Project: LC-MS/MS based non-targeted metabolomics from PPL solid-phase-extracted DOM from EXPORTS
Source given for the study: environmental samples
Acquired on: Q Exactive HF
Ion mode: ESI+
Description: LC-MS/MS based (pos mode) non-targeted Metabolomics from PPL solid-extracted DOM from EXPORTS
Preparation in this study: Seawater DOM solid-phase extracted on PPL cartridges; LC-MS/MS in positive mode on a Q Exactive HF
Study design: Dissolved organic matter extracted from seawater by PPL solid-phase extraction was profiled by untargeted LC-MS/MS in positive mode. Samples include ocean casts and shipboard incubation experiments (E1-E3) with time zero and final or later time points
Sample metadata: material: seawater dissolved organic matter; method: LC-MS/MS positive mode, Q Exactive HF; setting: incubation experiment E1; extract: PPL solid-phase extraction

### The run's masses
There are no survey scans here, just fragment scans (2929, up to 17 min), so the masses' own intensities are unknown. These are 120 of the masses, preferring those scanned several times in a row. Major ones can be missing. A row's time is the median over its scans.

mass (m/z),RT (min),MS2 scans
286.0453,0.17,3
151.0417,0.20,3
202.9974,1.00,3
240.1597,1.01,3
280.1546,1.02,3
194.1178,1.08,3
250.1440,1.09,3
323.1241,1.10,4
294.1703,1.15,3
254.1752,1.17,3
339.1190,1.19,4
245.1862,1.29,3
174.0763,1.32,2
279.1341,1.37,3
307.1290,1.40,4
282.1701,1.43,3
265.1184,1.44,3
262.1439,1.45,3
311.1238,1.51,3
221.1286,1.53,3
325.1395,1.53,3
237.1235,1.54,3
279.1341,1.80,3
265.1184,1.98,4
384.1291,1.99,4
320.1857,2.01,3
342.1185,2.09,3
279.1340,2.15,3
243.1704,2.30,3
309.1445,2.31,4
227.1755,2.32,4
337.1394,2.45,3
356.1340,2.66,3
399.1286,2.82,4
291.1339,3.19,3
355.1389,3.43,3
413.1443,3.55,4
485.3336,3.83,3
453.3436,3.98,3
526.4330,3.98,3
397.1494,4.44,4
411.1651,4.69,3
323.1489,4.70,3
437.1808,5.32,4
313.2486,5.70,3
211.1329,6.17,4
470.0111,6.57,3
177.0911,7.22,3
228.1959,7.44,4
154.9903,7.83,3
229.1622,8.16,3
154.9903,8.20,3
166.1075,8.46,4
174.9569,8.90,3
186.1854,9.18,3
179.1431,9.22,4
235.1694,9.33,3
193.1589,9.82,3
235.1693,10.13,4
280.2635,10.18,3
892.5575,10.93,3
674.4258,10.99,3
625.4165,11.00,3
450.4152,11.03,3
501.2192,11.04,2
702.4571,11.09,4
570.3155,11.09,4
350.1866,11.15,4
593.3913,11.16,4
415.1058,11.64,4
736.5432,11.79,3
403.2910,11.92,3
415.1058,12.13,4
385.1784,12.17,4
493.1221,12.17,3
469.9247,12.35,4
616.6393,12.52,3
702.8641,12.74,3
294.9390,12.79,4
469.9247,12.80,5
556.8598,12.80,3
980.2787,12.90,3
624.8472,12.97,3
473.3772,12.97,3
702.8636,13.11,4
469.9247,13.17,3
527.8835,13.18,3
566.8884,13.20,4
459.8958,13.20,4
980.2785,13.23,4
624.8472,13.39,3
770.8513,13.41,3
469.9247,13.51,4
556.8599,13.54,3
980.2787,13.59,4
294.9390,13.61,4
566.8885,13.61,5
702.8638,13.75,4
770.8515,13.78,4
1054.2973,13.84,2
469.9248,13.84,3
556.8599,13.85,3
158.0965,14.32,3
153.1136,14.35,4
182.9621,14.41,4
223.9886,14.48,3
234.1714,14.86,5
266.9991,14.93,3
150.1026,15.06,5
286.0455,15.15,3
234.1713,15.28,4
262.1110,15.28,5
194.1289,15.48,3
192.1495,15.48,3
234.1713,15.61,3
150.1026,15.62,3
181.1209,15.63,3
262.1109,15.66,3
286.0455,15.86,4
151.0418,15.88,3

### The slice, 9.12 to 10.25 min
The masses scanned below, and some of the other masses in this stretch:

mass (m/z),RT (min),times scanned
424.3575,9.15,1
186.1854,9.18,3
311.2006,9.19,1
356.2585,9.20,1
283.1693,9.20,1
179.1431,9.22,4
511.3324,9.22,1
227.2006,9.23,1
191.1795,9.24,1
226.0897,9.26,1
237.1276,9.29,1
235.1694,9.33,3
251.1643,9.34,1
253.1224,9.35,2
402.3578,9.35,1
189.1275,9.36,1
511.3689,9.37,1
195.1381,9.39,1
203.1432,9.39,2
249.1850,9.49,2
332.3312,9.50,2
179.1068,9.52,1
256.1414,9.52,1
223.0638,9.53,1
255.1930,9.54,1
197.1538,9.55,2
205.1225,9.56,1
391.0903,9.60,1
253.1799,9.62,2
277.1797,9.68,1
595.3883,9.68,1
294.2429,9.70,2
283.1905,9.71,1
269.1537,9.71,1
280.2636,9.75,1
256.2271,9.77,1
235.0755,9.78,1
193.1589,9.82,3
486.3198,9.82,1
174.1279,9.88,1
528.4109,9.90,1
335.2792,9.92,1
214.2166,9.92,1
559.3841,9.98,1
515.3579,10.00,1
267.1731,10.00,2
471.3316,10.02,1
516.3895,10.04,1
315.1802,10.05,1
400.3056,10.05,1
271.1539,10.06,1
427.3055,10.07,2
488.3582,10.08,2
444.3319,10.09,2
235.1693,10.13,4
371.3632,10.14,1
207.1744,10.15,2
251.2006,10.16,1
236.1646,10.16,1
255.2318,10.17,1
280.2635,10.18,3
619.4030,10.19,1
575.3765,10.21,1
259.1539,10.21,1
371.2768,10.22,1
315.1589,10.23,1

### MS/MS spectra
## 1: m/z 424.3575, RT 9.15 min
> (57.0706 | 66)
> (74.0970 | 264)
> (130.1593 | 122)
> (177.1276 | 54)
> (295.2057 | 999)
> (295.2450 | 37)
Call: C29H46NO+; most likely C29H45NO as [M+H]+. No structure assigned. (p = 0.70).
Ranked candidates for C29H45NO [M+H]+: CC(C)(C)c1cc(C(c2ccccc2)N(C(C)(C)C)C(C)(C)C)c(O)c(C(C)(C)C)c1 (in silico), p=0.08; 2,6-ditert-butyl-4-[(dibutylamino)-phenylmethyl]phenol, CCCCN(CCCC)C(c1ccccc1)c1cc(C(C)(C)C)c(O)c(C(C)(C)C)c1, p=0.06; something else, p=0.86
Peak formulas, by exact mass: m/z 57.0706 C4H9+; m/z 74.0970 C4H12N+; m/z 130.1593 C8H20N+; m/z 177.1276 C12H17O+; m/z 295.2057 C21H27O+

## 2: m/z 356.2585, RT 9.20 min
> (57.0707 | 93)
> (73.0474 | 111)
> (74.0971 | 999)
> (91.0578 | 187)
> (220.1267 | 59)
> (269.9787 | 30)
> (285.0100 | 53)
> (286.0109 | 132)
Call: Ion formula C23H34NO2+; adduct and structure open. This ion alone may not settle the call. (p = 0.97).
Peak formulas, by exact mass: m/z 57.0707 C4H9+; m/z 74.0971 C4H12N+

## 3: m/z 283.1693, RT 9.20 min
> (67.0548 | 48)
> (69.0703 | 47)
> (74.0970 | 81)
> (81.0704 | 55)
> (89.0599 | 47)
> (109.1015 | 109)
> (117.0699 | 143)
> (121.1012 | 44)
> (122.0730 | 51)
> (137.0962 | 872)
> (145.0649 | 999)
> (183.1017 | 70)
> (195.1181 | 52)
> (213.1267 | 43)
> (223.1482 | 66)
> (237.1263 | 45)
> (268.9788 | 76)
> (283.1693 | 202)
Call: Ion formula C19H23O2+; adduct and structure open. (p = 1.00).
Peak formulas, by exact mass: m/z 67.0548 C5H7+; m/z 69.0703 C5H9+; m/z 81.0704 C6H9+; m/z 109.1015 C8H13+; m/z 117.0699 C9H9+; m/z 121.1012 C9H13+; m/z 137.0962 C9H13O+; m/z 145.0649 C10H9O+; m/z 195.1181 C15H15+ loss of C4H8O2; m/z 223.1482 C17H19+ loss of C2H4O2; m/z 283.1693 precursor

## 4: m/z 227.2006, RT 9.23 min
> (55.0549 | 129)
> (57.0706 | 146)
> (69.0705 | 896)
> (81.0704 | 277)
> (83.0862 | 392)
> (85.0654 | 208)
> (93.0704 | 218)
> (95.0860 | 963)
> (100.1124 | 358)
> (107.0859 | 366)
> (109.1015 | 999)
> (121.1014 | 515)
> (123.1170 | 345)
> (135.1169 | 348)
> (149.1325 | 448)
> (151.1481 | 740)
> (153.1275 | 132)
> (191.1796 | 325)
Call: C14H27O2+; most likely C14H26O2 as [M+H]+. No structure assigned. (p = 0.95).
Peak formulas, by exact mass: m/z 55.0549 C4H7+; m/z 57.0706 C4H9+; m/z 69.0705 C5H9+; m/z 81.0704 C6H9+; m/z 83.0862 C6H11+; m/z 85.0654 C5H9O+; m/z 93.0704 C7H9+; m/z 95.0860 C7H11+; m/z 107.0859 C8H11+; m/z 109.1015 C8H13+; m/z 121.1014 C9H13+; m/z 123.1170 C9H15+; m/z 149.1325 C11H17+; m/z 151.1481 C11H19+ loss of C3H8O2; m/z 153.1275 C10H17O+ loss of C4H10O; m/z 191.1796 C14H23+ loss of 2 H2O

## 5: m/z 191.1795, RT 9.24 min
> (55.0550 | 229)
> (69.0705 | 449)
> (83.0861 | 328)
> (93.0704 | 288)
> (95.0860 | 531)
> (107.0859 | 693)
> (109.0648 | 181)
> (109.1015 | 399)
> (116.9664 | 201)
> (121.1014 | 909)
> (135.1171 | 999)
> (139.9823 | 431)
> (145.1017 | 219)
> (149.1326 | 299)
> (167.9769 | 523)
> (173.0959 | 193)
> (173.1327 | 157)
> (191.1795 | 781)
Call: Appears at about the same time as scan 4, and together they fit one molecule, C14H26O2, as [M+H]+ there and [M+H-2H2O]+ here. That would make the ion C14H23+.
Peak formulas, by exact mass: m/z 55.0550 C4H7+; m/z 69.0705 C5H9+; m/z 83.0861 C6H11+; m/z 93.0704 C7H9+ loss of C7H14; m/z 95.0860 C7H11+ loss of C7H12; m/z 107.0859 C8H11+ loss of C6H12; m/z 109.1015 C8H13+ loss of C6H10; m/z 121.1014 C9H13+ loss of C5H10; m/z 135.1171 C10H15+ loss of C4H8; m/z 149.1326 C11H17+ loss of C3H6; m/z 191.1795 precursor

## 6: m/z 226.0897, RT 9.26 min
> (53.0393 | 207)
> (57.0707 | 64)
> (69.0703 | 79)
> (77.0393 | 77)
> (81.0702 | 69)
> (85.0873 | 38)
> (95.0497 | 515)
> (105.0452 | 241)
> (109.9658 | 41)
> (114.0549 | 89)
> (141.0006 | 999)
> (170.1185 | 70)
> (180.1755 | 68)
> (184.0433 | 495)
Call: C11H16NO2S+; most likely C11H15NO2S as [M+H]+. No structure assigned. (p = 0.89).
Ranked candidates for C11H15NO2S [M+H]+: N-pent-4-en-2-ylbenzenesulfonamide, C=CCC(C)NS(=O)(=O)c1ccccc1, p=0.19; something else, p=0.81
Peak formulas, by exact mass: m/z 53.0393 C4H5+; m/z 57.0707 C4H9+; m/z 69.0703 C5H9+; m/z 77.0393 C6H5+; m/z 81.0702 C6H9+; m/z 95.0497 C6H7O+; m/z 114.0549 C5H8NO2+; m/z 141.0006 C6H5O2S+ loss of C5H11N; m/z 184.0433 C8H10NO2S+ loss of C3H6

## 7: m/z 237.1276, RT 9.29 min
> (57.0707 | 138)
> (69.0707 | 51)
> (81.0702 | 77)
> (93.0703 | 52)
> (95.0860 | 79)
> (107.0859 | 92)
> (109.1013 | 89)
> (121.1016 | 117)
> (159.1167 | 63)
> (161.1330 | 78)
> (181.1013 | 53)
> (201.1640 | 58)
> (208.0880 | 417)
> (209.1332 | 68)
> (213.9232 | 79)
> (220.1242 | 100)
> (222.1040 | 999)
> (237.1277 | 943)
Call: Ion formula C17H17O+; adduct and structure open. (p = 0.97).
Peak formulas, by exact mass: m/z 57.0707 C4H9+; m/z 69.0707 C5H9+; m/z 81.0702 C6H9+; m/z 93.0703 C7H9+; m/z 95.0860 C7H11+; m/z 107.0859 C8H11+; m/z 121.1016 C9H13+; m/z 181.1013 C14H13+ loss of C3H4O; m/z 208.0880 C15H12O+•; m/z 209.1332 C16H17+ loss of CO; m/z 222.1040 C16H14O+•; m/z 237.1277 precursor

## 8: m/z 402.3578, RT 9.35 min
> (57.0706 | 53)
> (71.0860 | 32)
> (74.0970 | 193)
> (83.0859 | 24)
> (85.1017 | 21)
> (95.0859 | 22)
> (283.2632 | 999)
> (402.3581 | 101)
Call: Ion formula C23H48NO4+; adduct and structure open. (p = 0.99).
Peak formulas, by exact mass: m/z 57.0706 C4H9+; m/z 74.0970 C4H12N+; m/z 283.2632 C18H35O2+; m/z 402.3581 precursor

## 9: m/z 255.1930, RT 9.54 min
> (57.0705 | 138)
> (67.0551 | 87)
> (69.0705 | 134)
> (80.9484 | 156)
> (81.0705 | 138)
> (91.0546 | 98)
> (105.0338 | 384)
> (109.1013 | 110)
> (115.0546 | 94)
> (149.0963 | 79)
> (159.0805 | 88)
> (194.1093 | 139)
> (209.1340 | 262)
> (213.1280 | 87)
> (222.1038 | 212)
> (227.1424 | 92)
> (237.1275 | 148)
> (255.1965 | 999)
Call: Ion formula probably C15H27O3+.

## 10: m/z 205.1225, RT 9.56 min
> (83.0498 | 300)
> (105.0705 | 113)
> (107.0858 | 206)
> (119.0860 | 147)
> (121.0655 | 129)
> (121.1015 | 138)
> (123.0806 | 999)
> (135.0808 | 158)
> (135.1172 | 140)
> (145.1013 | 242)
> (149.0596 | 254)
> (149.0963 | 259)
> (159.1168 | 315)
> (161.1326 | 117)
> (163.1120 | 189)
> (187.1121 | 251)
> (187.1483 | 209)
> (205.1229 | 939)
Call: Ion formula C13H17O2+; adduct and structure open. A better scan would help confirm this. (p = 0.97).
Peak formulas, by exact mass: m/z 83.0498 C5H7O+; m/z 105.0705 C8H9+; m/z 107.0858 C8H11+ loss of C5H6O2; m/z 119.0860 C9H11+ loss of C4H6O2; m/z 121.0655 C8H9O+ loss of C5H8O; m/z 121.1015 C9H13+ loss of C4H4O2; m/z 123.0806 C8H11O+ loss of C5H6O; m/z 135.0808 C9H11O+ loss of C4H6O; m/z 135.1172 C10H15+ loss of C3H2O2; m/z 145.1013 C11H13+ loss of C2H4O2; m/z 149.0596 C9H9O2+ loss of C4H8; m/z 149.0963 C10H13O+ loss of C3H4O; m/z 159.1168 C12H15+ loss of CH2O2; m/z 161.1326 C12H17+ loss of CO2; m/z 163.1120 C11H15O+ loss of C2H2O; m/z 187.1121 C13H15O+ loss of H2O; m/z 205.1229 precursor

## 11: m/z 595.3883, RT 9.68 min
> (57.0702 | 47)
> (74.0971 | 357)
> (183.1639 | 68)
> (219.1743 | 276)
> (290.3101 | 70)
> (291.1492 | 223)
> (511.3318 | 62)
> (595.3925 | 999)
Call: Fragments with one fitting formula: 74.0971 C4H12N+, 57.0702 C4H9+. No formula scored well. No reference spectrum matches.

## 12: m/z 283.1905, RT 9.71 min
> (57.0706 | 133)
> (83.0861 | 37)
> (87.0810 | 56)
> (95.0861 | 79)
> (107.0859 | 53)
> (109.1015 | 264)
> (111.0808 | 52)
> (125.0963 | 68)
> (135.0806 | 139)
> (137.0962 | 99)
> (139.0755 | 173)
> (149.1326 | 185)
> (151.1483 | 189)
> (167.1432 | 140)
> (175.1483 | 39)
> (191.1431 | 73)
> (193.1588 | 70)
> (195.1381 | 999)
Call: C16H27O4+; most likely C16H26O4 as [M+H]+. No structure assigned. (p = 0.95).
Peak formulas, by exact mass: m/z 57.0706 C4H9+; m/z 87.0810 C5H11O+; m/z 95.0861 C7H11+; m/z 107.0859 C8H11+; m/z 109.1015 C8H13+; m/z 111.0808 C7H11O+; m/z 125.0963 C8H13O+; m/z 135.0806 C9H11O+; m/z 137.0962 C9H13O+; m/z 139.0755 C8H11O2+; m/z 149.1326 C11H17+; m/z 151.1483 C11H19+; m/z 167.1432 C11H19O+; m/z 191.1431 C13H19O+ loss of C3H8O3; m/z 193.1588 C13H21O+ loss of C3H6O3; m/z 195.1381 C12H19O2+ loss of C4H8O2

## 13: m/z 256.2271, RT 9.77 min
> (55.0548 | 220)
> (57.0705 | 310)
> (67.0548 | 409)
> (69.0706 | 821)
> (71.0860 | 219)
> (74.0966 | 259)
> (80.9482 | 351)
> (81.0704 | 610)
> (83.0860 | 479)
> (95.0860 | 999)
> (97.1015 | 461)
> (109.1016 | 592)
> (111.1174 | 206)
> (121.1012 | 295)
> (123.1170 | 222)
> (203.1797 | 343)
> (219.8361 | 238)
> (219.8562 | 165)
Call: Ion formula C15H30NO2+; adduct and structure open. (p = 1.00).
Peak formulas, by exact mass: m/z 55.0548 C4H7+; m/z 57.0705 C4H9+; m/z 67.0548 C5H7+; m/z 69.0706 C5H9+; m/z 71.0860 C5H11+; m/z 81.0704 C6H9+; m/z 83.0860 C6H11+; m/z 95.0860 C7H11+; m/z 97.1015 C7H13+; m/z 109.1016 C8H13+; m/z 111.1174 C8H15+; m/z 121.1012 C9H13+; m/z 123.1170 C9H15+; m/z 203.1797 C15H23+ loss of 2 H2O + NH3

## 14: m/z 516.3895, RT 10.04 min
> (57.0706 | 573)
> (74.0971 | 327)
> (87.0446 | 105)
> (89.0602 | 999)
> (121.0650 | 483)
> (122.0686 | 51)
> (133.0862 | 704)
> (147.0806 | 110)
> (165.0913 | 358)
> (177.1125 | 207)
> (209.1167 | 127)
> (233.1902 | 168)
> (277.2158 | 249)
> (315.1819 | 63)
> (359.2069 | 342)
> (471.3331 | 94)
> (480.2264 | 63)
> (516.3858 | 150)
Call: Ion formula C28H54NO7+; adduct and structure open. (p = 0.99). Likely class: Benzene and substituted derivatives.
Peak formulas, by exact mass: m/z 57.0706 C4H9+; m/z 87.0446 C4H7O2+; m/z 121.0650 C8H9O+; m/z 147.0806 C10H11O+; m/z 165.0913 C10H13O2+; m/z 233.1902 C16H25O+; m/z 315.1819 C16H27O6+; m/z 359.2069 C18H31O7+; m/z 471.3331 C26H47O7+ loss of C2H7N; m/z 516.3858 precursor

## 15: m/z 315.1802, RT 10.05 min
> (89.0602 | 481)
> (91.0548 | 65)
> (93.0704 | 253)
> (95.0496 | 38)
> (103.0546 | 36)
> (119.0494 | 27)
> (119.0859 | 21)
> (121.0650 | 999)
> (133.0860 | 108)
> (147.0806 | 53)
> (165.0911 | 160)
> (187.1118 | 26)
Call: Ion formula C16H27O6+; adduct and structure open. (p = 1.00). Likely class: Phenol ethers. Possibly formed in the source.
Peak formulas, by exact mass: m/z 89.0602 C4H9O2+; m/z 91.0548 C7H7+; m/z 93.0704 C7H9+; m/z 121.0650 C8H9O+; m/z 133.0860 C6H13O3+; m/z 147.0806 C10H11O+; m/z 165.0911 C10H13O2+

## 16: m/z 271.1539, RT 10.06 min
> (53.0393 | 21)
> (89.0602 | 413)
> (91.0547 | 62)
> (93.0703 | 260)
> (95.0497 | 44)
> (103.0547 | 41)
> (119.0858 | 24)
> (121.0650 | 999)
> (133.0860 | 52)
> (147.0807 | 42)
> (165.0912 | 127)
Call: Ion formula C14H23O5+; adduct and structure open. (p = 1.00). Likely class: Phenol ethers. Possibly formed in the source.
Peak formulas, by exact mass: m/z 89.0602 C4H9O2+; m/z 91.0547 C7H7+; m/z 93.0703 C7H9+; m/z 95.0497 C6H7O+; m/z 103.0547 C8H7+; m/z 121.0650 C8H9O+; m/z 133.0860 C6H13O3+; m/z 147.0807 C10H11O+; m/z 165.0912 C10H13O2+

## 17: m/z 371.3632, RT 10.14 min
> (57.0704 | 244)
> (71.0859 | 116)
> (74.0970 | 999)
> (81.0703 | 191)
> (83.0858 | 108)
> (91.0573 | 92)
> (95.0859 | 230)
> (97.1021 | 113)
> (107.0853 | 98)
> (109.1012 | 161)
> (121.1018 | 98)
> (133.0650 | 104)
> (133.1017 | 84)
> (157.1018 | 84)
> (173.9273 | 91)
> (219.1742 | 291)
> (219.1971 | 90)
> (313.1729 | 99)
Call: Ion formula probably C22H47N2O2+. A better scan would help confirm this. (p = 0.84).
Peak formulas, by exact mass: m/z 57.0704 C4H9+; m/z 71.0859 C5H11+; m/z 74.0970 C4H12N+; m/z 81.0703 C6H9+; m/z 83.0858 C6H11+; m/z 95.0859 C7H11+; m/z 97.1021 C7H13+; m/z 107.0853 C8H11+; m/z 109.1012 C8H13+; m/z 121.1018 C9H13+; m/z 133.1017 C10H13+

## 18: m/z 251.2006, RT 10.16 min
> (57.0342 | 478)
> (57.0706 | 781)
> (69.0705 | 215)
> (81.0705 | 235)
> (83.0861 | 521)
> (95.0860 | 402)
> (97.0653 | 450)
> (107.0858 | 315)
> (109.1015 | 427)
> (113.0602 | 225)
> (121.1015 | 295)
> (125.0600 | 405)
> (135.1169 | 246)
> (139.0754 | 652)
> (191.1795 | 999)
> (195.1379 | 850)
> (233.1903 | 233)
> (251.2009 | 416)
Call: Likely Sclareolide, CC1(C)CCCC2(C)C1CCC1(C)OC(=O)CC12 (C16H26O2, [M+H]+). (p = 0.76).
Ranked candidates for C16H26O2 [M+H]+: Sclareolide, CC1(C)CCCC2(C)C1CCC1(C)OC(=O)CC12, p=0.76; something else, p=0.24
Peak formulas, by exact mass: m/z 57.0342 C3H5O+; m/z 57.0706 C4H9+; m/z 69.0705 C5H9+; m/z 81.0705 C6H9+; m/z 83.0861 C6H11+; m/z 95.0860 C7H11+; m/z 97.0653 C6H9O+; m/z 107.0858 C8H11+; m/z 109.1015 C8H13+; m/z 113.0602 C6H9O2+; m/z 121.1015 C9H13+; m/z 125.0600 C7H9O2+; m/z 135.1169 C10H15+; m/z 139.0754 C8H11O2+; m/z 191.1795 C14H23+ loss of C2H4O2; m/z 195.1379 C12H19O2+ loss of C4H8; m/z 233.1903 C16H25O+ loss of H2O; m/z 251.2009 precursor

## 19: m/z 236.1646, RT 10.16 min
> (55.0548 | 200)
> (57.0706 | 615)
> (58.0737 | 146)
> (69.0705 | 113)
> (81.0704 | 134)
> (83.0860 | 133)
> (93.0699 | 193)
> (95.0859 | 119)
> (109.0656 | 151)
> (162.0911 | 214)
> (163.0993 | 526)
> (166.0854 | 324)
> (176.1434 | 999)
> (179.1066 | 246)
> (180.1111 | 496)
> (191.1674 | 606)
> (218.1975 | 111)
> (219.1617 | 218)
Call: Precursor loses C2H4O2 to 176.1434. Fragments with one fitting formula: 95.0859 C7H11+, 93.0699 C7H9+, 83.0860 C6H11+, 81.0704 C6H9+, 69.0705 C5H9+, 55.0548 C4H7+. No formula scored well. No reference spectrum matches.

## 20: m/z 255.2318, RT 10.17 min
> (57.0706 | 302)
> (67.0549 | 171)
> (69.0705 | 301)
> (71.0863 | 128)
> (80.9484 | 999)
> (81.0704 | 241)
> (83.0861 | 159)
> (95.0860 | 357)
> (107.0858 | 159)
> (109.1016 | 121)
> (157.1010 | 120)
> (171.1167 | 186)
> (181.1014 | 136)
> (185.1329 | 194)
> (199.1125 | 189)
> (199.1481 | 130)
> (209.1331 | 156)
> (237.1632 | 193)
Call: Ion formula C16H31O2+; adduct and structure open.

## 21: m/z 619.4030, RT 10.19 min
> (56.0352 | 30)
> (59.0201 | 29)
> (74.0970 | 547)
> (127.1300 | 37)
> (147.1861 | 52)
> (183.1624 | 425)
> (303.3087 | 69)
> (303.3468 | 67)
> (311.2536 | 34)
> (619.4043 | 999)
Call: Ion formula C30H60NaO11+; adduct and structure open. This ion alone may not settle the call.

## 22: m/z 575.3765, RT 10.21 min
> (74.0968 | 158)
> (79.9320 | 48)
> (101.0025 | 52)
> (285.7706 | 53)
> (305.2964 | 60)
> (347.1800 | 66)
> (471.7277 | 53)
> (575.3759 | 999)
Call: Ion formula C28H56NaO10+; adduct and structure open. This ion alone may not settle the call.

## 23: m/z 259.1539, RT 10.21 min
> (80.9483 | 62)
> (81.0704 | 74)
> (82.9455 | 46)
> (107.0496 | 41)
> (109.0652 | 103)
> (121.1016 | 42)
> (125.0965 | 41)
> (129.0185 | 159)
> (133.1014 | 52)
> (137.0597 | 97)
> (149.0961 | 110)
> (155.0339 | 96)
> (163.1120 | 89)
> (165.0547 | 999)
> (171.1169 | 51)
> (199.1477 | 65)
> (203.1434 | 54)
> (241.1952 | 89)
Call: Fragments with one fitting formula: 129.0185 C5H5O4+, 109.0652 C7H9O+, 81.0704 C6H9+. No formula scored well. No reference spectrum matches.

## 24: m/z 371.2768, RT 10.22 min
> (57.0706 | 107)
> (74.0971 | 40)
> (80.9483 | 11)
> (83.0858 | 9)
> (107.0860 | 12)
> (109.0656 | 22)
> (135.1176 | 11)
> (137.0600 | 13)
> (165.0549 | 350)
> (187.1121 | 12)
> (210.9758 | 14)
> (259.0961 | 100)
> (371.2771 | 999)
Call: Ion formula C19H40NaO5+; adduct and structure open. This ion alone may not settle the call.

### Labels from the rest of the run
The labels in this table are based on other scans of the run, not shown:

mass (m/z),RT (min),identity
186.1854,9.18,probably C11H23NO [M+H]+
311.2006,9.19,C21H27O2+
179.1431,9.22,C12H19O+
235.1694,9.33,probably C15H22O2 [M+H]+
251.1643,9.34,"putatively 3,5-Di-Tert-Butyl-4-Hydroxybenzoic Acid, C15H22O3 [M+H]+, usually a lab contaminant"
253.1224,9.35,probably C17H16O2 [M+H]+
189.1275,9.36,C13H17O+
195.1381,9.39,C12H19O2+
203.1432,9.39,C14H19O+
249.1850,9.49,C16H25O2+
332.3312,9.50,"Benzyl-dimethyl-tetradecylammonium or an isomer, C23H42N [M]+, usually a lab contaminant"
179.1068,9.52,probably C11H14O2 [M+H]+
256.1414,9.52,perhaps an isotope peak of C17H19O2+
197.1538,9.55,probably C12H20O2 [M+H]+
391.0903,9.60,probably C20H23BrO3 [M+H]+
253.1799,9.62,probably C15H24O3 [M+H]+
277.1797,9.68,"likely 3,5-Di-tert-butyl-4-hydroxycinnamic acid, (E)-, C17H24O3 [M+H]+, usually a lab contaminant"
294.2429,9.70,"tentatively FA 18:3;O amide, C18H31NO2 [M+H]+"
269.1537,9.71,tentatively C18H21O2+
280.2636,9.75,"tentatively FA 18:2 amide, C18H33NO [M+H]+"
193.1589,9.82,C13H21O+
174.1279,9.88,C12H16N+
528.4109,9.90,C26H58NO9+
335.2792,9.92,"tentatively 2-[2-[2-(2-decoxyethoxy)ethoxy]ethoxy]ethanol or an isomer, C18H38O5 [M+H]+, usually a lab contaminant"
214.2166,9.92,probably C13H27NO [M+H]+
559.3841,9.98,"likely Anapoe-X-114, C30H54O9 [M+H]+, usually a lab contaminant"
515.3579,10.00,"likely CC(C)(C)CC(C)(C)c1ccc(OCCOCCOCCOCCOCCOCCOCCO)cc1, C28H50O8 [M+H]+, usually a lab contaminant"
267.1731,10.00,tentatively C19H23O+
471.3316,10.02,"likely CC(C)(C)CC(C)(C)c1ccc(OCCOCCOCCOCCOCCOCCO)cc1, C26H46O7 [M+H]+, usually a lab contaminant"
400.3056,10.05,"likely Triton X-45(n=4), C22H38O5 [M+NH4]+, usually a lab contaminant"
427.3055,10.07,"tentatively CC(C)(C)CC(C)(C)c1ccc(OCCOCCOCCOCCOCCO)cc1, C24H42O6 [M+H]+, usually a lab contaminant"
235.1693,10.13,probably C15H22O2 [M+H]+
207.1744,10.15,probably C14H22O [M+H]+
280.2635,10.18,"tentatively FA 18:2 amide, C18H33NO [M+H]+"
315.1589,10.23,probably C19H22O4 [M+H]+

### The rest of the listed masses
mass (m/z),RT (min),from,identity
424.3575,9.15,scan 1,probably C29H45NO [M+H]+
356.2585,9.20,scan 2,probably C23H34NO2+
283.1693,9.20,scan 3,C19H23O2+
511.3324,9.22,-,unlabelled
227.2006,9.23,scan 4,probably C14H26O2 [M+H]+
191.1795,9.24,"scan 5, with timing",probably [M+H-2H2O]+ of the molecule that gives 227.2006 (C14H26O2)
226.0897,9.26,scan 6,probably C11H15NO2S [M+H]+
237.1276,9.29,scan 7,C17H17O+
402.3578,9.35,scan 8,C23H48NO4+
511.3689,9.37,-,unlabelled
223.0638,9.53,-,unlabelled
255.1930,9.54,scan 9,tentatively C15H27O3+
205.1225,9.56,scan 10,probably C13H17O2+
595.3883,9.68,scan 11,unlabelled
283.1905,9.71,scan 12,probably C16H26O4 [M+H]+
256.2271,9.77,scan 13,C15H30NO2+
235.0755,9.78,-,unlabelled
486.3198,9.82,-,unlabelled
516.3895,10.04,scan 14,C28H54NO7+
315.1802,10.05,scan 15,C16H27O6+
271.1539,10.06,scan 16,C14H23O5+
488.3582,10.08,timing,"probably [M+NH4]+ of the molecule that gives 471.3316 (C26H46O7), usually a lab contaminant"
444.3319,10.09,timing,"probably [M+NH4]+ of the molecule that gives 427.3055 (tentatively CC(C)(C)CC(C)(C)c1ccc(OCCOCCOCCOCCOCCO)cc1), usually a lab contaminant"
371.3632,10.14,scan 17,tentatively C22H47N2O2+
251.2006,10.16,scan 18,"likely Sclareolide, C16H26O2 [M+H]+"
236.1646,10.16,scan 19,unlabelled
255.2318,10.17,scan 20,probably C16H31O2+
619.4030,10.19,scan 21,probably C30H60NaO11+
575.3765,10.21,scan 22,probably C28H56NaO10+
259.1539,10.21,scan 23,unlabelled
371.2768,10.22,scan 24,probably C19H40NaO5+

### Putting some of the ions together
- At 9.23 min, 2 masses probably come from one molecule, C14H26O2: 227.2006 [M+H]+ and 191.1795 [M+H-2H2O]+.
- At 10.02 min, 2 masses probably come from one molecule, likely CC(C)(C)CC(C)(C)c1ccc(OCCOCCOCCOCCOCCOCCO)cc1 (C26H46O7), usually a lab contaminant: 471.3316 [M+H]+ and 488.3582 [M+NH4]+.
- At 10.07 min, 2 masses probably come from one molecule, tentatively CC(C)(C)CC(C)(C)c1ccc(OCCOCCOCCOCCOCCO)cc1 (C24H42O6), usually a lab contaminant: 427.3055 [M+H]+ and 444.3319 [M+NH4]+.